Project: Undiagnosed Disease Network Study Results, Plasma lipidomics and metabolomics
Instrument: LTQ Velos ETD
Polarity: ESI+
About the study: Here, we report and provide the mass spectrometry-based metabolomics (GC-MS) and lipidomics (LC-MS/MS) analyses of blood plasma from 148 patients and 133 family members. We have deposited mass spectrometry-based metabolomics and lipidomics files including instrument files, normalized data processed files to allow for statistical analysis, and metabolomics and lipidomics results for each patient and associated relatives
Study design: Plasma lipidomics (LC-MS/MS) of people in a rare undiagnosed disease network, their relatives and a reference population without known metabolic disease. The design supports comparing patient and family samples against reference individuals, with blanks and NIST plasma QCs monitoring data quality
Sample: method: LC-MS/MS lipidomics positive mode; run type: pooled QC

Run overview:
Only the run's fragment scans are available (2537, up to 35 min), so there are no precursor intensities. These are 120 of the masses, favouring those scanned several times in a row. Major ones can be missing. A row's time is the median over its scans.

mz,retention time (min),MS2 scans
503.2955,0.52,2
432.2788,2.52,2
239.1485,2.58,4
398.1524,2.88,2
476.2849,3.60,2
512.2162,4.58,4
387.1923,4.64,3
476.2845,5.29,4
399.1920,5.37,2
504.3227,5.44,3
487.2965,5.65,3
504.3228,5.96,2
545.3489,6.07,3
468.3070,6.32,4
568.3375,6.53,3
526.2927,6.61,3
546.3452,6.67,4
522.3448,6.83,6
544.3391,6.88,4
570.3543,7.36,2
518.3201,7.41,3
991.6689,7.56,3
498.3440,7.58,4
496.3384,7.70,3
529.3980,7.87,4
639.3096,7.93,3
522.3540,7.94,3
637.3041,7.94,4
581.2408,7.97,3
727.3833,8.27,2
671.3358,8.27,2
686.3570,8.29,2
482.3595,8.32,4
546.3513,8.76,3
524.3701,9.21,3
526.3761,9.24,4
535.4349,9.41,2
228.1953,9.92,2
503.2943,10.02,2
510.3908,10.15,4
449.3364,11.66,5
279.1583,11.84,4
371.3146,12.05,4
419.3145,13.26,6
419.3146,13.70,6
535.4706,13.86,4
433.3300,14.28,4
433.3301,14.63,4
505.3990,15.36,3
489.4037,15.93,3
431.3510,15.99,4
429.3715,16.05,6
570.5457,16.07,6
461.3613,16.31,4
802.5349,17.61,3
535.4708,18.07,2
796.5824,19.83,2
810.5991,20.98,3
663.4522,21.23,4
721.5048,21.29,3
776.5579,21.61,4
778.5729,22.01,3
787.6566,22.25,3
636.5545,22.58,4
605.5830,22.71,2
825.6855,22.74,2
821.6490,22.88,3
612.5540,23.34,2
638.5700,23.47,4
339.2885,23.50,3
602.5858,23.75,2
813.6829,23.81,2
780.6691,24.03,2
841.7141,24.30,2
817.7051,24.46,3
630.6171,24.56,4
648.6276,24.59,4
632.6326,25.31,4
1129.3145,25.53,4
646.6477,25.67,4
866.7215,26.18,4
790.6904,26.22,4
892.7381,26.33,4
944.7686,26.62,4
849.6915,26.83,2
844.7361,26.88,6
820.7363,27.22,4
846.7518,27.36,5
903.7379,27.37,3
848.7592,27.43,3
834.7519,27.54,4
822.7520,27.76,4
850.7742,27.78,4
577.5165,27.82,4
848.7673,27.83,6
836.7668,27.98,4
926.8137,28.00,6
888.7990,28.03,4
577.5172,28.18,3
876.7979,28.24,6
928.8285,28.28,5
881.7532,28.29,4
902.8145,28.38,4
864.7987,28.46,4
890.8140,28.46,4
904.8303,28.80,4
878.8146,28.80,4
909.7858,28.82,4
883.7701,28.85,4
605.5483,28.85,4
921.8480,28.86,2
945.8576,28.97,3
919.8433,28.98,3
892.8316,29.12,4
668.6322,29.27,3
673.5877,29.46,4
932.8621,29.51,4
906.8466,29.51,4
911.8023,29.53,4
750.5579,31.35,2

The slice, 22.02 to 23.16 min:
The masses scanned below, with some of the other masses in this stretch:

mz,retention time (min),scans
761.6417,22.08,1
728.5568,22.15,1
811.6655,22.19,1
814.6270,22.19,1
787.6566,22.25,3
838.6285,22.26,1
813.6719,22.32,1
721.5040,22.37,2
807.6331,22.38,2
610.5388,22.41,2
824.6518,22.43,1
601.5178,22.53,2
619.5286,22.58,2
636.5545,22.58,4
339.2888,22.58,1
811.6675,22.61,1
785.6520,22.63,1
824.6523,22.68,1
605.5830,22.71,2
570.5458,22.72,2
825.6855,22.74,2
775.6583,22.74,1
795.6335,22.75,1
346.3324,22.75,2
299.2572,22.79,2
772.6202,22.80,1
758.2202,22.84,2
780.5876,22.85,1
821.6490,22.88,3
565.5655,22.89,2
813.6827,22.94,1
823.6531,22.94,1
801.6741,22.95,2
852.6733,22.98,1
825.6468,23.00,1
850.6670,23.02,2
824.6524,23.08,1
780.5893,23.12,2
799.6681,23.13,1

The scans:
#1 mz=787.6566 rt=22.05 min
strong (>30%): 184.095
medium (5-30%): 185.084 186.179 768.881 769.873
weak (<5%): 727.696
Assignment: Tentative composition C45H90N2O6P+. What was isolated is the M+2 isotope of that ion.

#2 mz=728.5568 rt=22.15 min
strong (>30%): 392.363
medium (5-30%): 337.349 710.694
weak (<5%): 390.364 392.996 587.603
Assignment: Tentative composition C41H79NO7P+. A better scan would help confirm this. Confidence 0.80.

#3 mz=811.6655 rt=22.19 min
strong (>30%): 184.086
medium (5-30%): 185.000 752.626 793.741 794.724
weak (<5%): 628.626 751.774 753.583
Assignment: Probably SM 42:3;O2, C47H91N2O6P, as [M+H]+. A better scan would help confirm this. Confidence 0.85.
Peaks:
185.000 C7H6O4P+

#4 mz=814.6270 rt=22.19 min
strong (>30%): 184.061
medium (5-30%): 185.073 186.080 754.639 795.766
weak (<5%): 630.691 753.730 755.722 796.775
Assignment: Ion formula C46H89NO8P+; adduct and structure open. A better scan would help confirm this.

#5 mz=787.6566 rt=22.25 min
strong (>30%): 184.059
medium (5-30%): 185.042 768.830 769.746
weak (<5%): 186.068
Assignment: Tentative composition C45H90N2O6P+. What was isolated is the M+2 isotope of that ion.

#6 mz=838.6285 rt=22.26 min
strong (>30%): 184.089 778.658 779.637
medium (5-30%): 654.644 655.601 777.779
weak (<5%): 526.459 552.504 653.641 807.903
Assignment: Tentative composition C48H89NO8P+. A better scan would help confirm this.

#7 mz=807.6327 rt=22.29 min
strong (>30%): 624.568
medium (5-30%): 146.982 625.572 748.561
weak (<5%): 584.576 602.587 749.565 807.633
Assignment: A weak lead: SM 40:2;O2, C45H89N2O6P, [M+Na]+. Confidence 0.51.
Peaks:
807.633 precursor
748.561 C42H80NNaO6P+ loss of C3H9N
146.982 C2H5NaO4P+

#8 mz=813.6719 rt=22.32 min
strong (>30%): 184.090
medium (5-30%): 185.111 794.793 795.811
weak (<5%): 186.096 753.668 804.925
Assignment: Tentative composition C47H92N2O6P+. What was isolated is the M+2 isotope of that ion.

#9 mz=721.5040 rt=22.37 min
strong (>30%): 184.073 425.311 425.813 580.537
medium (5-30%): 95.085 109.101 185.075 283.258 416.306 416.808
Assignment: Fragments with one fitting formula: 109.101 C8H13+, 95.085 C7H11+.

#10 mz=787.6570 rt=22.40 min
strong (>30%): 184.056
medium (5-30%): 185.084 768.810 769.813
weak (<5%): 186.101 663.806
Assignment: Tentative composition C45H90N2O6P+. What was isolated is the M+2 isotope of that ion.

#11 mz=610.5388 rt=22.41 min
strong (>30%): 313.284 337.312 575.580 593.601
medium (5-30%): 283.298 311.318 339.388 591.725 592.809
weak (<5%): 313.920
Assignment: Ion formula C37H72NO5+; adduct and structure open. A better scan would help confirm this. Much of the strong signal is not assigned to this ion.

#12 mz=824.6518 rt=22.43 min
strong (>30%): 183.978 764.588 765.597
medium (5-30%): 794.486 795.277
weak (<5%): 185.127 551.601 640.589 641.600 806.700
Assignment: Tentative composition C48H91NO7P+. A better scan would help confirm this.

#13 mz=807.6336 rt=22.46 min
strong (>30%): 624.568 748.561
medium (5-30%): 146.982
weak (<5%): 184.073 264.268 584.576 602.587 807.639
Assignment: A weak lead: SM 40:2;O2, C45H89N2O6P, [M+Na]+. Confidence 0.51.
Peaks:
807.639 precursor
748.561 C42H80NNaO6P+ loss of C3H9N
146.982 C2H5NaO4P+

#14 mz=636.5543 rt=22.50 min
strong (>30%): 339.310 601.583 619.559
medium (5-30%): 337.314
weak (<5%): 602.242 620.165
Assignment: Tentative composition C39H74NO5+. A better scan would help confirm this. Much of the strong signal is not assigned to this ion.

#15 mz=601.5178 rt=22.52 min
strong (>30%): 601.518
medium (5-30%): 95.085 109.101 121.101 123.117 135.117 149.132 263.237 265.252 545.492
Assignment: Tentative composition C39H69O4+. Confidence 0.85.
Peaks:
601.518 precursor
545.492 C36H65O3+ loss of C3H4O
265.252 C18H33O+
263.237 C18H31O+
149.132 C11H17+
135.117 C10H15+
123.117 C9H15+
121.101 C9H13+
109.101 C8H13+
95.085 C7H11+

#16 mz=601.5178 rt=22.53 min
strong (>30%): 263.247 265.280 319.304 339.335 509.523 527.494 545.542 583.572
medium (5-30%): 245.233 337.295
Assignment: Tentative composition C39H69O4+. Much of the strong signal is not assigned to this ion.

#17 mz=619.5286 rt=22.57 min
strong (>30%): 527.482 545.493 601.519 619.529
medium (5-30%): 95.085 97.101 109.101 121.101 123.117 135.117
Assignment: C39H71O5+; most likely C39H70O5 as [M+H]+. No structure assigned. Confidence 0.85.
Peaks:
619.529 precursor
601.519 C39H69O4+ loss of H2O
545.493 C36H65O3+ loss of C3H6O2
527.482 C36H63O2+ loss of C3H8O3
135.117 C10H15+
123.117 C9H15+
121.101 C9H13+
109.101 C8H13+
97.101 C7H13+
95.085 C7H11+

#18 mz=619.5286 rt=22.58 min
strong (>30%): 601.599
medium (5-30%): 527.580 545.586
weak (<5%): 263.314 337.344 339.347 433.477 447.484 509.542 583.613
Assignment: Ion formula C39H71O5+; adduct and structure open. A better scan would help confirm this. Much of the strong signal is not assigned to this ion.

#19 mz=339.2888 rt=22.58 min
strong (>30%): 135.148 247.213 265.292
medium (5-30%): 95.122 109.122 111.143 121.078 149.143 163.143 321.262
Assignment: Tentative composition C21H39O3+. A better scan would help confirm this.

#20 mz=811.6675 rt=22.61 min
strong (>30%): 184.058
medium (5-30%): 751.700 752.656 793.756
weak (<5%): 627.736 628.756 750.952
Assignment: Tentative composition C47H92N2O6P+. A better scan would help confirm this. Much of the strong signal is not assigned to this ion.

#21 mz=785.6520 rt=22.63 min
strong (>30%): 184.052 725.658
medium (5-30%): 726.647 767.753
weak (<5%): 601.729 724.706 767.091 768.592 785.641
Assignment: A weak lead: SM 40:2;O2, C45H89N2O6P, [M+H]+. A better scan would help confirm this. Confidence 0.62.

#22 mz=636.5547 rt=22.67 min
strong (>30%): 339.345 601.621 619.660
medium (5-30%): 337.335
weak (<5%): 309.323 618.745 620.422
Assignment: Comes out with scan 17, and together they fit one molecule, C39H70O5, as [M+H]+ there and [M+NH4]+ here. That would make the ion C39H74NO5+.

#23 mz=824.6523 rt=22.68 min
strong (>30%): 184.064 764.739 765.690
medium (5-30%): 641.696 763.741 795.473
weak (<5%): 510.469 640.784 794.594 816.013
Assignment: Tentative composition C48H91NO7P+. A better scan would help confirm this.

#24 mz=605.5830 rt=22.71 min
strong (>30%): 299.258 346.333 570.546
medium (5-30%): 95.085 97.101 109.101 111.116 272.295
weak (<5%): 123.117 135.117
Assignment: Losses from the precursor: H2O + NH3 to 570.546. Fragments with one fitting formula: 111.116 C8H15+, 109.101 C8H13+, 97.101 C7H13+, 95.085 C7H11+.

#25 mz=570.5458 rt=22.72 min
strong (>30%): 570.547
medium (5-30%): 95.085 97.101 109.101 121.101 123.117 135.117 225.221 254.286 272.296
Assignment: Tentative composition C35H72NO4+. A better scan would help confirm this. Confidence 0.76.
Peaks:
570.547 precursor
225.221 C15H29O+
135.117 C10H15+
123.117 C9H15+
121.101 C9H13+
109.101 C8H13+
97.101 C7H13+
95.085 C7H11+

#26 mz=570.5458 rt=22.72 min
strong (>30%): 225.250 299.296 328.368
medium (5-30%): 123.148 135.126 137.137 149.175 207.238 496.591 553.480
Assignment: Tentative composition C35H72NO4+. A better scan would help confirm this.

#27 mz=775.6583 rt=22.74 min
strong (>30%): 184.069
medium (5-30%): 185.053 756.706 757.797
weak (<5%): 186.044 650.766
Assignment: Tentative composition C44H90N2O6P+. What was isolated is the M+2 isotope of that ion.

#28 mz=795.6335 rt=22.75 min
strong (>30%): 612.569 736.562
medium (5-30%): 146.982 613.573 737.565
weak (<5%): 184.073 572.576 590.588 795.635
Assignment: C44H89N2NaO6P+; most likely C44H89N2O6P as [M+Na]+. No structure assigned. Confidence 0.78.
Peaks:
795.635 precursor
736.562 C41H80NNaO6P+ loss of C3H9N
146.982 C2H5NaO4P+

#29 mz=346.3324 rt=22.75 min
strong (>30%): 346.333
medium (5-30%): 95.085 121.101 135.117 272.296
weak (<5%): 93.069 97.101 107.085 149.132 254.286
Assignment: Fragments with one fitting formula: 135.117 C10H15+, 121.101 C9H13+, 107.085 C8H11+, 97.101 C7H13+, 95.085 C7H11+, 93.069 C7H9+.

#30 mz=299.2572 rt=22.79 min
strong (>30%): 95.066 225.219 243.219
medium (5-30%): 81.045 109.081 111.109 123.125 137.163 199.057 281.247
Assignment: Tentative composition C18H35O3+. Much of the strong signal is not assigned to this ion.

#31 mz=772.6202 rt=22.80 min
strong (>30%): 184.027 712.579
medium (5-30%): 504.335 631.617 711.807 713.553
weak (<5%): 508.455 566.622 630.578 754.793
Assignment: Tentative composition C44H87NO7P+. A better scan would help confirm this.

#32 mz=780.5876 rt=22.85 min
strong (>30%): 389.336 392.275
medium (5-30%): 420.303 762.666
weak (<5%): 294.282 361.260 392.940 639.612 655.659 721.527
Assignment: Ion formula C45H83NO7P+; adduct and structure open. A better scan would help confirm this.

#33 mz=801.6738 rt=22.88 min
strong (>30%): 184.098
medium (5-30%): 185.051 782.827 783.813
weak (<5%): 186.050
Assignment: A weak lead: SM 41:2;O2, C46H91N2O6P, [M+H]+. What was isolated is the M+2 isotope of that ion. Confidence 0.54.

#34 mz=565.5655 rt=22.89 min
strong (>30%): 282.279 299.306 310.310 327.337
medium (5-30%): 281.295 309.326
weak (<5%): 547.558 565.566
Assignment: [M+H]+ of C36H72N2O2; probably N-[2-(hexadecanoylamino)ethyl]octadecanamide, CCCCCCCCCCCCCCCCCC(=O)NCCNC(=O)CCCCCCCCCCCCCCC or a near isomer. Confidence 0.73.
Peaks:
565.566 precursor
327.337 C20H43N2O+
310.310 C20H40NO+
309.326 C20H41N2+
299.306 C18H39N2O+
282.279 C18H36NO+
281.295 C18H37N2+

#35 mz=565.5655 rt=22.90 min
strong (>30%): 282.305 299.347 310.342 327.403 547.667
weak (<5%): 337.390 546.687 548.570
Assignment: Tentative composition C36H73N2O2+. A better scan would help confirm this. Much of the strong signal is not assigned to this ion.

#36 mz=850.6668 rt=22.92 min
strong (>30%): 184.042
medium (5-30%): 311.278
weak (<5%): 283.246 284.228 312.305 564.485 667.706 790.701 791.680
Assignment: Tentative composition C50H93NO7P+. A better scan would help confirm this. Much of the strong signal is not assigned to this ion.

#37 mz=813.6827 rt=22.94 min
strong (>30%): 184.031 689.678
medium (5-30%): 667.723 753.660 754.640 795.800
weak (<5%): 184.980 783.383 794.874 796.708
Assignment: A weak lead: SM 42:2;O2, C47H93N2O6P, [M+H]+. A better scan would help confirm this. Confidence 0.70.
Peaks:
753.660 C45H90N2O4P+ loss of C2H4O2
689.678 C46H89O3+

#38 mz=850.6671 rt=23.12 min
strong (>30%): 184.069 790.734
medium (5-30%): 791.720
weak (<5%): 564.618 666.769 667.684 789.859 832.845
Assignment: Tentative composition C50H93NO7P+. A better scan would help confirm this.

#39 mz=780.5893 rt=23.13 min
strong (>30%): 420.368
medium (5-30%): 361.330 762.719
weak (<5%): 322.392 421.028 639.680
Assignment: Tentative composition C45H83NO7P+. A better scan would help confirm this.

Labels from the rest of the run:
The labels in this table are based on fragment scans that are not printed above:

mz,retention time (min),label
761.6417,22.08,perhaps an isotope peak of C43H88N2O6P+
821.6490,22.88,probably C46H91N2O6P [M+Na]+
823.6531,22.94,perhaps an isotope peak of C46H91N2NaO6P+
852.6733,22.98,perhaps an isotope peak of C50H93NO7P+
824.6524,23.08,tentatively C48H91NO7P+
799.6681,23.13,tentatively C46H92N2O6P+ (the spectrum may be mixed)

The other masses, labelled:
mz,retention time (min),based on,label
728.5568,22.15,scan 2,tentatively C41H79NO7P+
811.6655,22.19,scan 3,"likely SM 42:3;O2, C47H91N2O6P [M+H]+"
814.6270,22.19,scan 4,probably C46H89NO8P+
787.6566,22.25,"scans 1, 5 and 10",perhaps an isotope peak of C45H90N2O6P+
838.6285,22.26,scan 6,tentatively C48H89NO8P+
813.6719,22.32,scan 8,perhaps an isotope peak of C47H92N2O6P+
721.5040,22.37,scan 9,unknown
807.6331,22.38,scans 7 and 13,"tentatively SM 40:2;O2, C45H89N2O6P [M+Na]+"
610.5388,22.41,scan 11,probably C37H72NO5+ (the spectrum may be mixed)
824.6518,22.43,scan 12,tentatively C48H91NO7P+
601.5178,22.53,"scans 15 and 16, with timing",probably [M+H-H2O]+ of the molecule that gives 619.5286 (C39H70O5)
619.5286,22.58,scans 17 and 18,probably C39H70O5 [M+H]+
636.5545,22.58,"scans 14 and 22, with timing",probably [M+NH4]+ of the molecule that gives 619.5286 (C39H70O5)
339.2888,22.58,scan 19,tentatively C21H39O3+
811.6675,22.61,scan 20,tentatively C47H92N2O6P+ (the spectrum may be mixed)
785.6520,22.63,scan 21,"tentatively SM 40:2;O2, C45H89N2O6P [M+H]+"
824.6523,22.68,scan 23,tentatively C48H91NO7P+
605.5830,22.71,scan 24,unknown
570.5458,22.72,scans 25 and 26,tentatively C35H72NO4+
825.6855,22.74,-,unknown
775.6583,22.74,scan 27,perhaps an isotope peak of C44H90N2O6P+
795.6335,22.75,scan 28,probably C44H89N2O6P [M+Na]+
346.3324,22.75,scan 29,unknown
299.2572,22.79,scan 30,tentatively C18H35O3+ (the spectrum may be mixed)
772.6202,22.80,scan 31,tentatively C44H87NO7P+
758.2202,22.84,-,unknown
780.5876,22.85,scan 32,probably C45H83NO7P+
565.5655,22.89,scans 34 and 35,"likely N-[2-(hexadecanoylamino)ethyl]octadecanamide or an isomer, C36H72N2O2 [M+H]+, usually a lab contaminant"
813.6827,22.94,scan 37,"tentatively SM 42:2;O2, C47H93N2O6P [M+H]+"
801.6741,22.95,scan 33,perhaps an isotope peak of C46H92N2O6P+
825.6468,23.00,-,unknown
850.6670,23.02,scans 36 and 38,tentatively C50H93NO7P+ (the spectrum may be mixed)
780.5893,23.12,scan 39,tentatively C45H83NO7P+

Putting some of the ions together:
- At 22.58 min, 3 masses probably come from one molecule, C39H70O5: 619.5286 [M+H]+, 636.5545 [M+NH4]+ and 601.5178 [M+H-H2O]+.